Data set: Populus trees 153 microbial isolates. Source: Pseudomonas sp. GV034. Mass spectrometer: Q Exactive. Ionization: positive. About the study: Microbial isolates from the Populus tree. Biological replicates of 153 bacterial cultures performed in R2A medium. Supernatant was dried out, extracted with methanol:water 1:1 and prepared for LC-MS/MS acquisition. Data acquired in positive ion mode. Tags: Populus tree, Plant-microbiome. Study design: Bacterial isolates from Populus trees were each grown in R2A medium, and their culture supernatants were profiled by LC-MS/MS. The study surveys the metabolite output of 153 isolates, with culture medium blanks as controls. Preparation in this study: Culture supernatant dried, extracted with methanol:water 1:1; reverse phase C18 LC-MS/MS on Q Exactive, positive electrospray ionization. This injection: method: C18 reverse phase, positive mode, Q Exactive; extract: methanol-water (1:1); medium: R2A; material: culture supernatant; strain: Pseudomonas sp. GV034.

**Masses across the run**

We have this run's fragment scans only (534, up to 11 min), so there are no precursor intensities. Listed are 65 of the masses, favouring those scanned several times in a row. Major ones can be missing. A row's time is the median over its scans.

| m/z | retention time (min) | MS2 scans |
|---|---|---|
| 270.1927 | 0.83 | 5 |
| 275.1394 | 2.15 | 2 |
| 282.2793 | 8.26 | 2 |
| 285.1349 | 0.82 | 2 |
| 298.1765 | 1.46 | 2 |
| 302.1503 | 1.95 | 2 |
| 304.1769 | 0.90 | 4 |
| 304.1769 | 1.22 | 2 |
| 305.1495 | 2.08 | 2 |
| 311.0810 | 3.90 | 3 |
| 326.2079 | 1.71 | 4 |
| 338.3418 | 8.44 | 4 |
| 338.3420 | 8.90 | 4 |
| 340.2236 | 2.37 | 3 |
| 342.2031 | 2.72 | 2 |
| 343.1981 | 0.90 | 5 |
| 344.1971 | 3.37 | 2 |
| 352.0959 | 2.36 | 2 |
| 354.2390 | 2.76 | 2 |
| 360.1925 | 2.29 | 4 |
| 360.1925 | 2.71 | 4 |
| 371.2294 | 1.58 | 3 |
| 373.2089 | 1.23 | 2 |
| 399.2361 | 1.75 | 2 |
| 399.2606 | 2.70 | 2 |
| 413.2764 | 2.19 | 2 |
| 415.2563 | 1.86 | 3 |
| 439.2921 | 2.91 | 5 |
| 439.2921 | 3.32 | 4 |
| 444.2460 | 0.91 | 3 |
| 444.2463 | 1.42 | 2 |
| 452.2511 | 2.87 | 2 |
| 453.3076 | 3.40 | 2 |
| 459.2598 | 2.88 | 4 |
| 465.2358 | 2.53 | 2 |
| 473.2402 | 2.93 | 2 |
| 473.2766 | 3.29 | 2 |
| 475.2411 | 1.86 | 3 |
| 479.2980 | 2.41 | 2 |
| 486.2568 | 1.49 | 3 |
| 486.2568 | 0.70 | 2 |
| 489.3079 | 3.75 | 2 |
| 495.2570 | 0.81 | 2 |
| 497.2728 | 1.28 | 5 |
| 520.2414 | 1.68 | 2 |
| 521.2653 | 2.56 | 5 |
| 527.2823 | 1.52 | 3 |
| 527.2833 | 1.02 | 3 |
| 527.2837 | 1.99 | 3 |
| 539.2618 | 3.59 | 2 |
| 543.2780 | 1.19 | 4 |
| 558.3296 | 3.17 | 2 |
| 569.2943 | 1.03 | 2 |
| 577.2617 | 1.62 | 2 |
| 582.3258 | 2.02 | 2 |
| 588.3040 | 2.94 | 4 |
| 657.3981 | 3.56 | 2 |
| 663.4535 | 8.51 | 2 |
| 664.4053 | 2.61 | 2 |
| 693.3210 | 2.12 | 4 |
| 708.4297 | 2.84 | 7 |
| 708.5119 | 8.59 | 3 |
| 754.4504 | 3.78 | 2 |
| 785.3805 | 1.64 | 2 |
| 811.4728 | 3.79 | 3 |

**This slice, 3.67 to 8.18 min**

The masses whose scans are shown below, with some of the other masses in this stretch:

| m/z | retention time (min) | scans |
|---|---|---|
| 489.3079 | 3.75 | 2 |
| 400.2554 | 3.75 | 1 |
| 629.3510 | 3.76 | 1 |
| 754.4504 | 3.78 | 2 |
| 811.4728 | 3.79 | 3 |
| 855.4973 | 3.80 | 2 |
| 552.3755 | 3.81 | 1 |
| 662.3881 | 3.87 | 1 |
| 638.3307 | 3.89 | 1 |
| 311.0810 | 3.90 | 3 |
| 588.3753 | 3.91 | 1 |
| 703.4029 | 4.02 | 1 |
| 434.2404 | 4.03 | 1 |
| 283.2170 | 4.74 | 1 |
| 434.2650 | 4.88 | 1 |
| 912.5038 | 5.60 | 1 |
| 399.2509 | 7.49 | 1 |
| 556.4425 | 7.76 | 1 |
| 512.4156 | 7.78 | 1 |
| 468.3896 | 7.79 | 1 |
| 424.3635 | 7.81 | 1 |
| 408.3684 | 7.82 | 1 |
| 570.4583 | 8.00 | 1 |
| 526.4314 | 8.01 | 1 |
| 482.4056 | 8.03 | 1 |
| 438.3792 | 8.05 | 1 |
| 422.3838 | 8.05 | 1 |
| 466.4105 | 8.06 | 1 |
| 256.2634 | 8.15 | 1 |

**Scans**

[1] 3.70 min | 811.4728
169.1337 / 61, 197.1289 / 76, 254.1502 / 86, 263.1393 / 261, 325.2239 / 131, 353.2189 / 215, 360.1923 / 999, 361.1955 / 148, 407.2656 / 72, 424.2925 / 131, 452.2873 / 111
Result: Best ion formula, uncertain: C41H63N8O9+.
Assigned peaks:
m/z 169.1337 C9H17N2O+
m/z 197.1289 C10H17N2O2+
m/z 254.1502 C12H20N3O3+
m/z 263.1393 C14H19N2O3+
m/z 325.2239 C16H29N4O3+

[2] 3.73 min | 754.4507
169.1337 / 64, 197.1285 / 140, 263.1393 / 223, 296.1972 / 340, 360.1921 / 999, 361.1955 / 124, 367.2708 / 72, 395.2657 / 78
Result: Ion C39H60N7O8+, likely [M+H]+ of C39H59N7O8; structure open. Class: Polypeptides.
Assigned peaks:
m/z 169.1337 C9H17N2O+
m/z 197.1285 C10H17N2O2+
m/z 263.1393 C14H19N2O3+
m/z 296.1972 C15H26N3O3+
Chance of each structure for C39H59N7O8 [M+H]+:
CC(C)C(N)C(=O)N1CCCC1C(=O)NC(C(=O)NC(C(=O)N1CCCC1C(=O)N1CCCC1C(=O)NC(Cc1ccccc1)C(=O)O)C(C)C)C(C)C (in silico): 0.12
something else: 0.88

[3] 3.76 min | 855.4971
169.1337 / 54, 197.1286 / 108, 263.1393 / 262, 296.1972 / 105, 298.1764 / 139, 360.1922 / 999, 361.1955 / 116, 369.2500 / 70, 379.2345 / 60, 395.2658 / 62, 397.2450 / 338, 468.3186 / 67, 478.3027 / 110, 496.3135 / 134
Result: Tentatively CC(C)C(NC(=O)C(NC(=O)C1CCCN1C(=O)C(N)C(C)O)C(C)C)C(=O)NC(C(=O)N1CCCC1C(=O)N1CCCC1C(=O)NC(Cc1ccccc1)C(=O)O)C(C)C or a related isomer (C43H66N8O10, [M+H]+). Class: Polypeptides.
Assigned peaks:
m/z 169.1337 C9H17N2O+
m/z 197.1286 C10H17N2O2+
m/z 263.1393 C14H19N2O3+
m/z 296.1972 C15H26N3O3+
m/z 298.1764 C14H24N3O4+

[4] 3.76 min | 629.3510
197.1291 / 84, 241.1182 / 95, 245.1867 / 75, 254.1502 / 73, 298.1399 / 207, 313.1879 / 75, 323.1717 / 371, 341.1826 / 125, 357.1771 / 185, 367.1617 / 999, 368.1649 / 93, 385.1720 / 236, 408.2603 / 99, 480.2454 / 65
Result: Best ion formula, uncertain: C28H49N6O10+.
Assigned peaks:
m/z 197.1291 C10H17N2O2+
m/z 241.1182 C11H17N2O4+
m/z 245.1867 C12H25N2O3+
m/z 254.1502 C12H20N3O3+
m/z 298.1399 C13H20N3O5+
m/z 313.1879 C14H25N4O4+
m/z 323.1717 C15H23N4O4+
m/z 341.1826 C15H25N4O5+
m/z 385.1720 C16H25N4O7+
m/z 480.2454 C22H34N5O7+

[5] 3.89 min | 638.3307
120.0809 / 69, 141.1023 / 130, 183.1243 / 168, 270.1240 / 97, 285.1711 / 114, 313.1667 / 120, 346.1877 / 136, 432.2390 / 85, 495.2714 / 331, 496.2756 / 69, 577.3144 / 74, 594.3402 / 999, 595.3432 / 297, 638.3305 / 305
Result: Best ion formula, uncertain: C32H44N7O7+.
Assigned peaks:
m/z 141.1023 C7H13N2O+
m/z 183.1243 C8H15N4O+
m/z 270.1240 C15H16N3O2+
m/z 313.1667 C17H21N4O2+
m/z 495.2714 C26H35N6O4+
m/z 577.3144 C31H41N6O5+ (CH3NO2 lost)
m/z 594.3402 C31H44N7O5+ (CO2 lost)
m/z 638.3305 C32H44N7O7+ (precursor)

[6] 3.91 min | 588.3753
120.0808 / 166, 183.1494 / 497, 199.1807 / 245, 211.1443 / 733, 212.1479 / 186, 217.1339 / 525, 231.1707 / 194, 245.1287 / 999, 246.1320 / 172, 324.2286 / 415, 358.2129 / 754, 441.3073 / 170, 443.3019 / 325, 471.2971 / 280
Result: Ion C31H50N5O6+, likely [M+H]+ of C31H49N5O6; structure open. Class: Polypeptides.
Assigned peaks:
m/z 183.1494 C10H19N2O+
m/z 199.1807 C11H23N2O+
m/z 211.1443 C11H19N2O2+
m/z 217.1339 C13H17N2O+
m/z 231.1707 C11H23N2O3+
m/z 245.1287 C14H17N2O2+
m/z 324.2286 C17H30N3O3+
m/z 358.2129 C20H28N3O3+
m/z 441.3073 C22H41N4O5+
m/z 443.3019 C25H39N4O3+
m/z 471.2971 C26H39N4O4+
Chance of each structure for C31H49N5O6 [M+H]+:
CCC(C)C(NC(=O)C(NC(=O)C1CCCN1C(=O)C(N)Cc1ccccc1)C(C)CC)C(=O)NC(C(=O)O)C(C)C: 0.15
CCC(C)C(NC(=O)C1CCCN1C(=O)C(N)Cc1ccccc1)C(=O)NC(CC(C)C)C(=O)NC(C(=O)O)C(C)C: 0.04
something else: 0.81

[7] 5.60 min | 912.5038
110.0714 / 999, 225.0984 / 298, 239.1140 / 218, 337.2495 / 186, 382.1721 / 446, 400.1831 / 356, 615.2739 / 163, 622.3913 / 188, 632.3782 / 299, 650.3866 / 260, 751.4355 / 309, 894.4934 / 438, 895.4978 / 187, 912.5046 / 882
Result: Losses from the precursor: H2O to 894.4934. Fragments with one fitting formula: 110.0714 C5H8N3+. Often a marker: 110.0714 (histidine immonium); isomers are possible.

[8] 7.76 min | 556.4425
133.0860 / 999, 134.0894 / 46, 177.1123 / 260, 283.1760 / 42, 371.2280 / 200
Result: Tentatively Octaethylene glycol monododecyl ether, CCCCCCCCCCCCOCCOCCOCCOCCOCCOCCOCCOCCO or a related isomer (C28H58O9, [M+NH4]+). Class: Organooxygen compounds.
Assigned peaks:
m/z 133.0860 C6H13O3+
m/z 177.1123 C8H17O4+
m/z 283.1760 C12H27O7+
m/z 371.2280 C16H35O9+

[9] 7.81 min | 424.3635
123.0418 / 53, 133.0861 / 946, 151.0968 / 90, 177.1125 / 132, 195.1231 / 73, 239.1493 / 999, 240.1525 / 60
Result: Likely Laureth-5, CCCCCCCCCCCCOCCOCCOCCOCCOCCO or a close isomer (C22H46O6, [M+NH4]+). Class: Organooxygen compounds.
Assigned peaks:
m/z 151.0968 C6H15O4+
m/z 195.1231 C8H19O5+
m/z 239.1493 C10H23O6+
Chance of each structure for C22H46O6 [M+NH4]+:
Laureth-5, CCCCCCCCCCCCOCCOCCOCCOCCOCCO: 0.44
CCCCCCCCCCC(C)OCCOCCOCCOCCOCCO: 0.17
CCCCCCCCCC(CC)OCCOCCOCCOCCOCCO: 0.04
CCCCCCCC(CCCC)OCCOCCOCCOCCOCCO: 0.03
something else: 0.32

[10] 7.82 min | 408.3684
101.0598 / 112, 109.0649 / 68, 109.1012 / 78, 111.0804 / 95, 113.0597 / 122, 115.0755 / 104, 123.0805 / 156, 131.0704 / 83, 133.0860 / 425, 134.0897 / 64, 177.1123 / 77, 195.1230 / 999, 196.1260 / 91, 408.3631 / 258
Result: Tentatively 2-[2-[2-(2-tetradecoxyethoxy)ethoxy]ethoxy]ethanol, CCCCCCCCCCCCCCOCCOCCOCCOCCO or a related isomer (C22H46O5, [M+NH4]+).
Assigned peaks:
m/z 101.0598 C5H9O2+
m/z 109.0649 C7H9O+
m/z 109.1012 C8H13+
m/z 111.0804 C7H11O+
m/z 113.0597 C6H9O2+
m/z 115.0755 C6H11O2+
m/z 123.0805 C8H11O+
m/z 131.0704 C6H11O3+
m/z 195.1230 C8H19O5+

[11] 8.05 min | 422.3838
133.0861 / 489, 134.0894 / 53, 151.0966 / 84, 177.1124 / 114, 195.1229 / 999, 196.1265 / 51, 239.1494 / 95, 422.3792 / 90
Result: Ion C23H52NO5+, likely [M+NH4]+ of C23H48O5; structure open. Class: Organooxygen compounds.
Assigned peaks:
m/z 151.0966 C6H15O4+
m/z 195.1229 C8H19O5+
Chance of each structure for C23H48O5 [M+NH4]+:
2-[2-[2-(2-pentadecoxyethoxy)ethoxy]ethoxy]ethanol, CCCCCCCCCCCCCCCOCCOCCOCCOCCO: 0.48
something else: 0.52

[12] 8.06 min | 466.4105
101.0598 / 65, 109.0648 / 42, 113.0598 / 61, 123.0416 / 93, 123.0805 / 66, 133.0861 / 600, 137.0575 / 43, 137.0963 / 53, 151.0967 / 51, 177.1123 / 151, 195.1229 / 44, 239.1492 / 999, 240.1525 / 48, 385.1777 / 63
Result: Best ion formula, uncertain: C25H56NO6+.
Assigned peaks:
m/z 101.0598 C5H9O2+
m/z 109.0648 C7H9O+
m/z 113.0598 C6H9O2+
m/z 123.0805 C8H11O+
m/z 137.0963 C9H13O+
m/z 151.0967 C6H15O4+
m/z 195.1229 C8H19O5+
m/z 239.1492 C10H23O6+
Chance of each structure for C25H52O6 [M+NH4]+:
CCCCCCCCCCCCCCCOCCOCCOCCOCCOCCO: 0.22
CCCCCCCCCCCCCC(C)OCCOCCOCCOCCOCCO (in silico): 0.03
something else: 0.75

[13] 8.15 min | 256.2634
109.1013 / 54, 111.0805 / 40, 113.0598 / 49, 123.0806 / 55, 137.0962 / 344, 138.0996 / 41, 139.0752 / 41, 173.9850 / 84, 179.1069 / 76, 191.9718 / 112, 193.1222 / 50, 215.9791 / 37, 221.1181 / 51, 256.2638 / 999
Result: Best ion formula, uncertain: C16H34NO+. May be an in-source fragment.

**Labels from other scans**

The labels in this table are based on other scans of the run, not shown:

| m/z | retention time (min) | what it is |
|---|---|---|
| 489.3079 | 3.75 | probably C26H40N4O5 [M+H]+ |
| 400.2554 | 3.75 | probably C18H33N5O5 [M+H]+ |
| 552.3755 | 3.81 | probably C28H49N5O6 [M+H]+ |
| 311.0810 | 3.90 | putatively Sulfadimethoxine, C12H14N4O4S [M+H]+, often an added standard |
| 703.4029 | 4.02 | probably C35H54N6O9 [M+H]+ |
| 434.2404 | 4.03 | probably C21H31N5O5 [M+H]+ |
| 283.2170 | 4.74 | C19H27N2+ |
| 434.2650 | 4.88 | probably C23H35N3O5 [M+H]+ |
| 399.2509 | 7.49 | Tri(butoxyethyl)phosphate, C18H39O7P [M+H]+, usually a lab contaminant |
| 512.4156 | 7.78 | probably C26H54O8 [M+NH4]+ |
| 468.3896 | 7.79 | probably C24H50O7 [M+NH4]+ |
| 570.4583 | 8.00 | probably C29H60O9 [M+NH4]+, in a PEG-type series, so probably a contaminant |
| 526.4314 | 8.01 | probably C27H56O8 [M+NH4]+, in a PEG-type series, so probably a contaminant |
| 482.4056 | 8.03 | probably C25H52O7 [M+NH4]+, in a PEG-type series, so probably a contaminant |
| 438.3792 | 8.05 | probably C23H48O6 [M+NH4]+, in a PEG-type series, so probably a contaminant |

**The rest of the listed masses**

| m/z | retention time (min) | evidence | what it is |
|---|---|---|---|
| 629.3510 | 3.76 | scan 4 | tentatively C28H49N6O10+ |
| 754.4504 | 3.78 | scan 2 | probably C39H59N7O8 [M+H]+ |
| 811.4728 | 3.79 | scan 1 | tentatively C41H63N8O9+ |
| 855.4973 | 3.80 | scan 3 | tentatively CC(C)C(NC(=O)C(NC(=O)C1CCCN1C(=O)C(N)C(C)O)C(C)C)C(=O)NC(C(=O)N1CCCC1C(=O)N1CCCC1C(=O)NC(Cc1ccccc1)C(=O)O)C(C)C or an isomer, C43H66N8O10 [M+H]+ |
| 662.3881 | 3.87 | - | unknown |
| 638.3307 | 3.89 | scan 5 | tentatively C32H44N7O7+ |
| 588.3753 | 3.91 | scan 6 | probably C31H49N5O6 [M+H]+ |
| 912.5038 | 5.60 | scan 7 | unknown |
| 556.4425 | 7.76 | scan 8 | tentatively Octaethylene glycol monododecyl ether or an isomer, C28H58O9 [M+NH4]+, usually a lab contaminant |
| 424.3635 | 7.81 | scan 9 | likely Laureth-5 or an isomer, C22H46O6 [M+NH4]+, usually a lab contaminant |
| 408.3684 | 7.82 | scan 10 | tentatively 2-[2-[2-(2-tetradecoxyethoxy)ethoxy]ethoxy]ethanol or an isomer, C22H46O5 [M+NH4]+, usually a lab contaminant |
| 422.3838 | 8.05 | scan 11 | probably C23H48O5 [M+NH4]+ |
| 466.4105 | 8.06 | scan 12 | tentatively C25H56NO6+ |
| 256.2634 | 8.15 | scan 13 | tentatively C16H34NO+ |